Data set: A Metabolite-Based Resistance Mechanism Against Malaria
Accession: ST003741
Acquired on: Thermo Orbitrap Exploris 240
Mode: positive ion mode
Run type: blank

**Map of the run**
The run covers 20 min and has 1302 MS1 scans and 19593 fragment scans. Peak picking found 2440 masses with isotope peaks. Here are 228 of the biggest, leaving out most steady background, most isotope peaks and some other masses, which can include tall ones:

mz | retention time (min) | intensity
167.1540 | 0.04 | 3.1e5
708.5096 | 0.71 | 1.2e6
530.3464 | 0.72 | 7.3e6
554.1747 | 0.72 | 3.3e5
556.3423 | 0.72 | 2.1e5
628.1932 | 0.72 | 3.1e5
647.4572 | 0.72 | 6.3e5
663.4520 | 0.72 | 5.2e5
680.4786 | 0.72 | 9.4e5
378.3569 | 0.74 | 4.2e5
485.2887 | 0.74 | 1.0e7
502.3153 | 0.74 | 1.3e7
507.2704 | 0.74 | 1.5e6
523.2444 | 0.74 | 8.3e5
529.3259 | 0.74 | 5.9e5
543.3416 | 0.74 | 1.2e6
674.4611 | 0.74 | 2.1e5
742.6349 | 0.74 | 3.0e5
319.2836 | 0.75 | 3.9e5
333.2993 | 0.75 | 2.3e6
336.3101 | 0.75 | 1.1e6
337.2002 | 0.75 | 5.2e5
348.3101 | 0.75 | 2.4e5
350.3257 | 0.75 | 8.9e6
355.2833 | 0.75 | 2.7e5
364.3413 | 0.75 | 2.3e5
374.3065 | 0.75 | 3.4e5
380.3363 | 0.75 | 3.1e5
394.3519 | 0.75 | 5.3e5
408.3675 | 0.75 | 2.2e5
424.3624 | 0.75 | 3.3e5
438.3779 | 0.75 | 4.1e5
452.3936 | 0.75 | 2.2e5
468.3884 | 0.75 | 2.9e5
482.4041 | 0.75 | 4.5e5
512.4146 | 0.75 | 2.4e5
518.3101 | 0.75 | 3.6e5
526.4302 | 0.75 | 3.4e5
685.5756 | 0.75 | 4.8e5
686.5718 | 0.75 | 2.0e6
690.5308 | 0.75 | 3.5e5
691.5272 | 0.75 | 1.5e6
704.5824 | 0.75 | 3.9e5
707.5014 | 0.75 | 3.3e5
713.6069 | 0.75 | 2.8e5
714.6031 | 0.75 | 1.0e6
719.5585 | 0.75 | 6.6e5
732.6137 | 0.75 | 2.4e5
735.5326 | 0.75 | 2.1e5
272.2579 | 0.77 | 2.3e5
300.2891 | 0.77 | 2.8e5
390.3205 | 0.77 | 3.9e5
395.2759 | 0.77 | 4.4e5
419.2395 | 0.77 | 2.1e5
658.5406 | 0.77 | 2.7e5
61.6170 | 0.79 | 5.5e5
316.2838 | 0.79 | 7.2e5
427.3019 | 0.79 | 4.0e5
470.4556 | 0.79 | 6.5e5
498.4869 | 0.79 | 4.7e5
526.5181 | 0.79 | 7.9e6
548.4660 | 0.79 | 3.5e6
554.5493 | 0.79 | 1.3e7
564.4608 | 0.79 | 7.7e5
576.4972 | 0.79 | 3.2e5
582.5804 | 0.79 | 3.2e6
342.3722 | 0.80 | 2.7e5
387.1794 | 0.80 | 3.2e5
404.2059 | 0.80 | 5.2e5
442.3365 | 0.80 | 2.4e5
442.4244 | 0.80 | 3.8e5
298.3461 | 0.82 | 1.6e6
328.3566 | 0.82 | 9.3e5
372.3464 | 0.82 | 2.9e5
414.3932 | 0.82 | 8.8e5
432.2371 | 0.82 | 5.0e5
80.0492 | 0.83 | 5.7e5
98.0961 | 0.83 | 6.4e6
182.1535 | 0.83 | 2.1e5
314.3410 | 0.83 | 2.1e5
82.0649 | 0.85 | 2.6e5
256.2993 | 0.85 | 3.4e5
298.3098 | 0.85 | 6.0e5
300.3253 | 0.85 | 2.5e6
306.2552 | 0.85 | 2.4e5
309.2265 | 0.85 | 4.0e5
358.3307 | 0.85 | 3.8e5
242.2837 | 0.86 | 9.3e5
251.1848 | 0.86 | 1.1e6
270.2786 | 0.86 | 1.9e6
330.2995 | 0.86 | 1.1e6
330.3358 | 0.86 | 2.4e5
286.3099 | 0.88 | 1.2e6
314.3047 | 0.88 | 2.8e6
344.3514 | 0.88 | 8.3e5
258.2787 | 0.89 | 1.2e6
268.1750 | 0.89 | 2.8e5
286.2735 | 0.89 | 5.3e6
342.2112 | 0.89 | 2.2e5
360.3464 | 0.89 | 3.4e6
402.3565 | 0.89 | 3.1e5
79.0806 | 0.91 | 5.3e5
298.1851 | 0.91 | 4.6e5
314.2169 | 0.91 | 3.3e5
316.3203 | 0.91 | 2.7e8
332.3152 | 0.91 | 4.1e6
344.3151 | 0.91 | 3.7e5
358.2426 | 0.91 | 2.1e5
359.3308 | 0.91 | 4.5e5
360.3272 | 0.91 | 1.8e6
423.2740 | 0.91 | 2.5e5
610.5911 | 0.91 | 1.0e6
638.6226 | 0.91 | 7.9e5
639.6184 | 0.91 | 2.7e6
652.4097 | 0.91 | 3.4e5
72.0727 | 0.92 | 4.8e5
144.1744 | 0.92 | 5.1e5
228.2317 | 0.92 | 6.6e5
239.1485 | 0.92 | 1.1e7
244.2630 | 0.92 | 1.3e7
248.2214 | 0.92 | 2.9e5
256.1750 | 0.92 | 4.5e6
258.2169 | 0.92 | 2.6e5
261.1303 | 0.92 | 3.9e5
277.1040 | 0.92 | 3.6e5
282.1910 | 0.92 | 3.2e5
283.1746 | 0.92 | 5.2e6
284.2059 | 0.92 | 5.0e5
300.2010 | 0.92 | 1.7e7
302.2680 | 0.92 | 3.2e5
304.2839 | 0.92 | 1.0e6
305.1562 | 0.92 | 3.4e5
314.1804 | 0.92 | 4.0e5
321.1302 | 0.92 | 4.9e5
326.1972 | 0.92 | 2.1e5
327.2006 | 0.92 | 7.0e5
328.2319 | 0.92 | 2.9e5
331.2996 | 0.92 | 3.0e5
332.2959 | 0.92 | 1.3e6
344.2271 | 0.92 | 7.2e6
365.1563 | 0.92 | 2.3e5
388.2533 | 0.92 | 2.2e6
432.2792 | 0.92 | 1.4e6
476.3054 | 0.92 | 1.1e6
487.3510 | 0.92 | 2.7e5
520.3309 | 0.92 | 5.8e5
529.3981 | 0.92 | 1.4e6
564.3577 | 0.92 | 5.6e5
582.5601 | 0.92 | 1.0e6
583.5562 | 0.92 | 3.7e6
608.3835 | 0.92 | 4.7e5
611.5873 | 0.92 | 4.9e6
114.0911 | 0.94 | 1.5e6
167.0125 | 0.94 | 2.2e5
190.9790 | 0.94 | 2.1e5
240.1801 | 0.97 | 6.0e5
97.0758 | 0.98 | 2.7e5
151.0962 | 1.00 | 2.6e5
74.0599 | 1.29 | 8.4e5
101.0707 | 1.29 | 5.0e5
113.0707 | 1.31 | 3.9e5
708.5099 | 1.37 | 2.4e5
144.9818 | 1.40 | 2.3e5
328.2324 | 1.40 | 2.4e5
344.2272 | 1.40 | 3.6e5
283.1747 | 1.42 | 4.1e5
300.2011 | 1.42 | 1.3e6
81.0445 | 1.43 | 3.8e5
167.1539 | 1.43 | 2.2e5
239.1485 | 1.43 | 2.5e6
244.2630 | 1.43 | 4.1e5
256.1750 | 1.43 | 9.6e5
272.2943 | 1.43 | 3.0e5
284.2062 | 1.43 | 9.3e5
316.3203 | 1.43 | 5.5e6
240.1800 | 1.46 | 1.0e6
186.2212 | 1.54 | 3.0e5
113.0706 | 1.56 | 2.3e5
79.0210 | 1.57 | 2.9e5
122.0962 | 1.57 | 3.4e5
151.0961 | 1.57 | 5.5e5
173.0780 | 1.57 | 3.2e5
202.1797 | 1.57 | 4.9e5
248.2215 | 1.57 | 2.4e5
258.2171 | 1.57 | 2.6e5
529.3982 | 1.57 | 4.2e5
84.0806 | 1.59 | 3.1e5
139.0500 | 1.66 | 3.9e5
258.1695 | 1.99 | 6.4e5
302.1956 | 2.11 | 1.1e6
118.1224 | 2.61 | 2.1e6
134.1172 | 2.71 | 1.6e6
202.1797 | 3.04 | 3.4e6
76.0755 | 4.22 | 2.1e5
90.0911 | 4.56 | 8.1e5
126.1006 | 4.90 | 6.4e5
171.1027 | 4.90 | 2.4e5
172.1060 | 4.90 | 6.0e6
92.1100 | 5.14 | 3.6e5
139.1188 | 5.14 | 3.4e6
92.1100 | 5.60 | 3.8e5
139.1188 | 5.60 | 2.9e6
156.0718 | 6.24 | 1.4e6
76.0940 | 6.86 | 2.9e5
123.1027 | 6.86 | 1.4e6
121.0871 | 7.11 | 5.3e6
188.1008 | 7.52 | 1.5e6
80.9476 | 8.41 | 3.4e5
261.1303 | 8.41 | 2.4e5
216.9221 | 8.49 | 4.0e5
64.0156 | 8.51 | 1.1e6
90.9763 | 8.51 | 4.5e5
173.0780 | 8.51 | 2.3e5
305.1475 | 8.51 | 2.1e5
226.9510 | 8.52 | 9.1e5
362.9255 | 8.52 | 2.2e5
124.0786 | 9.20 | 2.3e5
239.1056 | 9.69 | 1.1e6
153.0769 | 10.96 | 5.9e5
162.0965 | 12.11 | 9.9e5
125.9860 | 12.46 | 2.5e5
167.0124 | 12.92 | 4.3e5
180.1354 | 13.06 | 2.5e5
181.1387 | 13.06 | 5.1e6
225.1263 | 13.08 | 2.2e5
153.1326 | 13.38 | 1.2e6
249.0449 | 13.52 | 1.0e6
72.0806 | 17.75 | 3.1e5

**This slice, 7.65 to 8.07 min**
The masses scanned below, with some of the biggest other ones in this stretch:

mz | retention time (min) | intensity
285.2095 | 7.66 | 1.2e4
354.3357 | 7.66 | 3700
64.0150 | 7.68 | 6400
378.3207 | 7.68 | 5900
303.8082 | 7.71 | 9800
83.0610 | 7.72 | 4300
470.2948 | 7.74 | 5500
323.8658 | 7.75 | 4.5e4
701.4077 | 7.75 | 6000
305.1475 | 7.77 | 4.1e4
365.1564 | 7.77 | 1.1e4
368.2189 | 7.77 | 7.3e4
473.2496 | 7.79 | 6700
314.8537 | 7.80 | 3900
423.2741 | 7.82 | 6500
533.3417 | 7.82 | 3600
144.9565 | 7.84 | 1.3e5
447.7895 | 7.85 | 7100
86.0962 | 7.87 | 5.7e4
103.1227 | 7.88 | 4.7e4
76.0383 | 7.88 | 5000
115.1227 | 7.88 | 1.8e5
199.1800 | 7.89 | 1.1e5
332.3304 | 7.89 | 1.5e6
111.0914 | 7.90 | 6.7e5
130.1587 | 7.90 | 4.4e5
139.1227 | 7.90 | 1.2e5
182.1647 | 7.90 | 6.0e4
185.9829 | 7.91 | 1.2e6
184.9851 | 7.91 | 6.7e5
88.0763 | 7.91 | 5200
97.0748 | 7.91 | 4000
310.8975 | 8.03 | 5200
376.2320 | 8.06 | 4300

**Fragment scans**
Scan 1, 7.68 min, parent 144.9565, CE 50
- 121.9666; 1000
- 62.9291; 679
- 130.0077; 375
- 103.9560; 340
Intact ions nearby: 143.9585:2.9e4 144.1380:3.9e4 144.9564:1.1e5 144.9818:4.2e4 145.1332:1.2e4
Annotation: Reads as inorganic or metal-containing ion.

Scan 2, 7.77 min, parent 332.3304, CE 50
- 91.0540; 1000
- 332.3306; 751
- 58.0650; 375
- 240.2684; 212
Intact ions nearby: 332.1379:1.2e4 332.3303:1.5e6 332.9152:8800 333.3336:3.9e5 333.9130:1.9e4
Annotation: The ion is C23H42N+. Likely class: Benzene and substituted derivatives.

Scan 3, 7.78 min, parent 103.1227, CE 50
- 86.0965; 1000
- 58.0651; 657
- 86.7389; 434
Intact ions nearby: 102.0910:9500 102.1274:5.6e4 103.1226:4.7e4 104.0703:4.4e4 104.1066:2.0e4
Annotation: Precursor loses NH3 to 86.0965, C2H7N to 58.0651. Likely formula C5H14N2 ([M+H]+, ion C5H15N2+). Likely class: Organonitrogen compounds.
Possible structures for C5H14N2 [M+H]+ (probability):
- 0.33 Dimethylaminopropylamine, CN(C)CCCN
- 0.04 N'-ethylpropane-1,3-diamine, CCNCCCN
- 0.63 none of these

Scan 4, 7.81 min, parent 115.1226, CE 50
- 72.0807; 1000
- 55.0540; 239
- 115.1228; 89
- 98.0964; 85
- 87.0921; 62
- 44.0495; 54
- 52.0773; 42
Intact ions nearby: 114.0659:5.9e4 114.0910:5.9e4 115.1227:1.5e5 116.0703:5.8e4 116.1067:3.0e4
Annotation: Likely formula C6H14N2 ([M+H]+, ion C6H15N2+).
Possible structures for C6H14N2 [M+H]+ (probability):
- 0.05 2,4,5-trimethylimidazolidine, CC1NC(C)C(C)N1
- 0.04 2-methyl-1,3-diazepane, CC1NCCCCN1
- 0.04 N'-ethenylbutane-1,4-diamine, C=CNCCCCN
- 0.03 2-(aziridin-1-yl)-2-methylpropan-1-amine, CC(C)(CN)N1CC1
- 0.84 none of these

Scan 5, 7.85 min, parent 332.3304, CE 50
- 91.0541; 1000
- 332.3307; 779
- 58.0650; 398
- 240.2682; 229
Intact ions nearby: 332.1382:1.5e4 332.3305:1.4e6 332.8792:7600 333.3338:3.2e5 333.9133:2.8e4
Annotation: The ion is C23H42N+. Likely class: Benzene and substituted derivatives.

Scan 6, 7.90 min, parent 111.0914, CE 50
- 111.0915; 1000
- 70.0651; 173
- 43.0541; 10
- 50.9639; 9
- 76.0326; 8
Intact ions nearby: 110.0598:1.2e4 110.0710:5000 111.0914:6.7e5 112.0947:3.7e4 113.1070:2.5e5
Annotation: The ion is C6H11N2+.

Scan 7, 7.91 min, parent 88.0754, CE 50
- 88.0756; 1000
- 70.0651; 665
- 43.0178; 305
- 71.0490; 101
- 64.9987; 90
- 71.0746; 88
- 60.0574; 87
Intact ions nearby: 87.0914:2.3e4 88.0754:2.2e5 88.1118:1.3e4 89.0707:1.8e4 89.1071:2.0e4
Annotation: Likely formula C4H9NO ([M+H]+, ion C4H10NO+).
Possible structures for C4H9NO [M+H]+ (probability):
- 0.23 3-aminobutan-2-one, CC(=O)C(C)N
- 0.03 4-iminobutan-2-ol, CC(O)CC=N
- 0.74 none of these

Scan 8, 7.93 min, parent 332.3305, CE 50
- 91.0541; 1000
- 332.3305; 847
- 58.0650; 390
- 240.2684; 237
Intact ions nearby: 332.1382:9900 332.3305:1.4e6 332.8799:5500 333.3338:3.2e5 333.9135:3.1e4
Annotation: Benzyl-dimethyl-tetradecylammonium, CCCCCCCCCCCCCC[N+](C)(C)Cc1ccccc1 or a close isomer (C23H42N, [M]+). Likely class: Benzene and substituted derivatives.

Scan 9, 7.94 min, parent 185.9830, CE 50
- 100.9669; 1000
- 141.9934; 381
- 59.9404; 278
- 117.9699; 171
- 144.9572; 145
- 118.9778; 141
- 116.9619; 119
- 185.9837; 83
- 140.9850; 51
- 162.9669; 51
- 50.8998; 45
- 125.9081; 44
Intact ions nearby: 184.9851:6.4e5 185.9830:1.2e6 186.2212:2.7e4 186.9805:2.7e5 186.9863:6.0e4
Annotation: Reads as inorganic or metal-containing ion.

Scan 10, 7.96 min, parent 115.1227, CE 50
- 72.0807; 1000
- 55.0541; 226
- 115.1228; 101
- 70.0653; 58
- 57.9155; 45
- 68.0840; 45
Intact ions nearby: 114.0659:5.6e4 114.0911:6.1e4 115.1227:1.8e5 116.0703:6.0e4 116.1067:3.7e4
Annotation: Likely formula C6H14N2 ([M+H]+, ion C6H15N2+).
Possible structures for C6H14N2 [M+H]+ (probability):
- 0.05 2,4,5-trimethylimidazolidine, CC1NC(C)C(C)N1
- 0.04 2-methyl-1,3-diazepane, CC1NCCCCN1
- 0.04 N'-ethenylbutane-1,4-diamine, C=CNCCCCN
- 0.03 2-(aziridin-1-yl)-2-methylpropan-1-amine, CC(C)(CN)N1CC1
- 0.84 none of these

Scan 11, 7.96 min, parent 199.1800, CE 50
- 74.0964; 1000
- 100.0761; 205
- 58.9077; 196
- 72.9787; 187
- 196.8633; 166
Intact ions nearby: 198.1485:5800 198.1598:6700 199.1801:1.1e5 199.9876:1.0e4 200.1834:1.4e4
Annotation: The ion is C11H23N2O+. Likely class: Organic carbonic acids and derivatives.
Possible structures for C11H22N2O [M+H]+ (probability):
- 0.26 3-cyclohexyl-1,1-diethylurea, CCN(CC)C(=O)NC1CCCCC1
- 0.74 none of these

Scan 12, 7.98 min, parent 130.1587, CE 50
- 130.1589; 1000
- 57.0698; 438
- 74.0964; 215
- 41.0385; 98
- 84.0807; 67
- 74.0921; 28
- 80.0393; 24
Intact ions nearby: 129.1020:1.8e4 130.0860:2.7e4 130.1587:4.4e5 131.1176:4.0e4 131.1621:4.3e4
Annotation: The ion is C8H20N+. Likely class: Organonitrogen compounds.

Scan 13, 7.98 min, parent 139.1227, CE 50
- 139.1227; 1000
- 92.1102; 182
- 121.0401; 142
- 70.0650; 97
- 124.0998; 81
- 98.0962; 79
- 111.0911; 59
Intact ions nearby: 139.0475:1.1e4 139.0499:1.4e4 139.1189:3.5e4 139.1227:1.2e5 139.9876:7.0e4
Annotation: Precursor loses C2H4 to 111.0911. The ion is C8H15N2+.

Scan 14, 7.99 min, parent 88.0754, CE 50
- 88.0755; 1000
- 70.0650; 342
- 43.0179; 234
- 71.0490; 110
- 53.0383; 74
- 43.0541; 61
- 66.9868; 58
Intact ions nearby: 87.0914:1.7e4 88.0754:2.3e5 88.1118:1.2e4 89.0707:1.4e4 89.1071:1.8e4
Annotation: Likely formula C4H9NO ([M+H]+, ion C4H10NO+).
Possible structures for C4H9NO [M+H]+ (probability):
- 0.18 3-aminobutan-2-one, CC(=O)C(C)N
- 0.82 none of these

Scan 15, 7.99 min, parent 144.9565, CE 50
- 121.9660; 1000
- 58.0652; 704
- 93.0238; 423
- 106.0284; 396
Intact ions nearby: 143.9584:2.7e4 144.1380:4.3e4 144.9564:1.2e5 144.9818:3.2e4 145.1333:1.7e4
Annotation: Reads as inorganic or metal-containing ion. A better scan would help confirm this.

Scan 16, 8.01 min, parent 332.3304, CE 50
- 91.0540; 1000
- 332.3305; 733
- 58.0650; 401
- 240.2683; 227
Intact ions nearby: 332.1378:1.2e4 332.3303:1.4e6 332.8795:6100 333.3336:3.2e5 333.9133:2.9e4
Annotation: The ion is C23H42N+. Likely class: Benzene and substituted derivatives.

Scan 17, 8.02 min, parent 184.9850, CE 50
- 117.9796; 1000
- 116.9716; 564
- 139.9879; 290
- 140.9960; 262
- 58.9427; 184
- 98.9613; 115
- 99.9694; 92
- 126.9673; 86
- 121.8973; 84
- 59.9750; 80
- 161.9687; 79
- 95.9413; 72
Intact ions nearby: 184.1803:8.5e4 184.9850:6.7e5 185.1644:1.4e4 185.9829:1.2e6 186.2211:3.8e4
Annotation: Reads as inorganic or metal-containing ion.

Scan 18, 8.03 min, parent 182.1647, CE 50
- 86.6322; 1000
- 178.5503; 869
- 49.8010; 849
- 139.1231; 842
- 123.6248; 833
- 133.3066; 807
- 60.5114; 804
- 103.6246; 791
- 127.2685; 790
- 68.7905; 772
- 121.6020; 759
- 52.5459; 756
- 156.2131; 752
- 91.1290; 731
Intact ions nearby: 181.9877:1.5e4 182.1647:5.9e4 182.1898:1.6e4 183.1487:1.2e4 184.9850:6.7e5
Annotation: Best ion formula, uncertain: C10H20N3+. Much of the strong signal is not assigned to this ion. The spectrum may be mixed.

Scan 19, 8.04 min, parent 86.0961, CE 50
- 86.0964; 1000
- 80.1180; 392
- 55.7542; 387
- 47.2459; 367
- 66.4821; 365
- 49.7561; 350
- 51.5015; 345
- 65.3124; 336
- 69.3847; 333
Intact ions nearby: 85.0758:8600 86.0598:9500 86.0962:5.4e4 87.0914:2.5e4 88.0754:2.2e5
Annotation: The ion is C5H12N+. A better scan would help confirm this. Much of the strong signal is not assigned to this ion.

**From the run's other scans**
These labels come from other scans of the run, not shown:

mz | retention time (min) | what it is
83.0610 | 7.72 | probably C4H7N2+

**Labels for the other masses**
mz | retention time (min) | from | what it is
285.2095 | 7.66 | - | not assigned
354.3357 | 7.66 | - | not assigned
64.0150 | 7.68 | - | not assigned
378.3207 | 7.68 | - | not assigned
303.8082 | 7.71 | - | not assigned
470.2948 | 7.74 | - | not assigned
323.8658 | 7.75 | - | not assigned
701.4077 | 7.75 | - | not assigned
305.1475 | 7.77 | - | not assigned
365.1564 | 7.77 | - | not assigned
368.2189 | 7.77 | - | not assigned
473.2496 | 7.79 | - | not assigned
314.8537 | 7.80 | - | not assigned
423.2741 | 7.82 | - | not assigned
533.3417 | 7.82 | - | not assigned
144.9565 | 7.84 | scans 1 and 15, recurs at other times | probably an inorganic or metal-containing ion (perhaps background, or a peak's tail)
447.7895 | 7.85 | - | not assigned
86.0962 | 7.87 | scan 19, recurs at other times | probably C5H12N+ (the spectrum may be mixed) (perhaps background, or a peak's tail)
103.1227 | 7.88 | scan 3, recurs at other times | probably C5H14N2 [M+H]+ (perhaps background, or a peak's tail)
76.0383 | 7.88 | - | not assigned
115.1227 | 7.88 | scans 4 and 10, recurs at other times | probably C6H14N2 [M+H]+ (perhaps background, or a peak's tail)
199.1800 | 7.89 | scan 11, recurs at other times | C11H23N2O+ (perhaps background, or a peak's tail)
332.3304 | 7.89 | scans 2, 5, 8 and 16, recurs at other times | Benzyl-dimethyl-tetradecylammonium or an isomer, C23H42N [M]+, usually a lab contaminant (perhaps background, or a peak's tail)
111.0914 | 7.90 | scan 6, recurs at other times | C6H11N2+ (perhaps background, or a peak's tail)
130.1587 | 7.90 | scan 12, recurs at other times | C8H20N+ (perhaps background, or a peak's tail)
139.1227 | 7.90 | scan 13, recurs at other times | probably C8H15N2+ (perhaps background, or a peak's tail)
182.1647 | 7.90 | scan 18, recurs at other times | tentatively C10H20N3+ (the spectrum may be mixed) (perhaps background, or a peak's tail)
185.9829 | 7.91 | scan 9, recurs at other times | probably an inorganic or metal-containing ion (perhaps background, or a peak's tail)
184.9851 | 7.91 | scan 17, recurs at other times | probably an inorganic or metal-containing ion (perhaps background, or a peak's tail)
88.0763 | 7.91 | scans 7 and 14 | probably C4H9NO [M+H]+
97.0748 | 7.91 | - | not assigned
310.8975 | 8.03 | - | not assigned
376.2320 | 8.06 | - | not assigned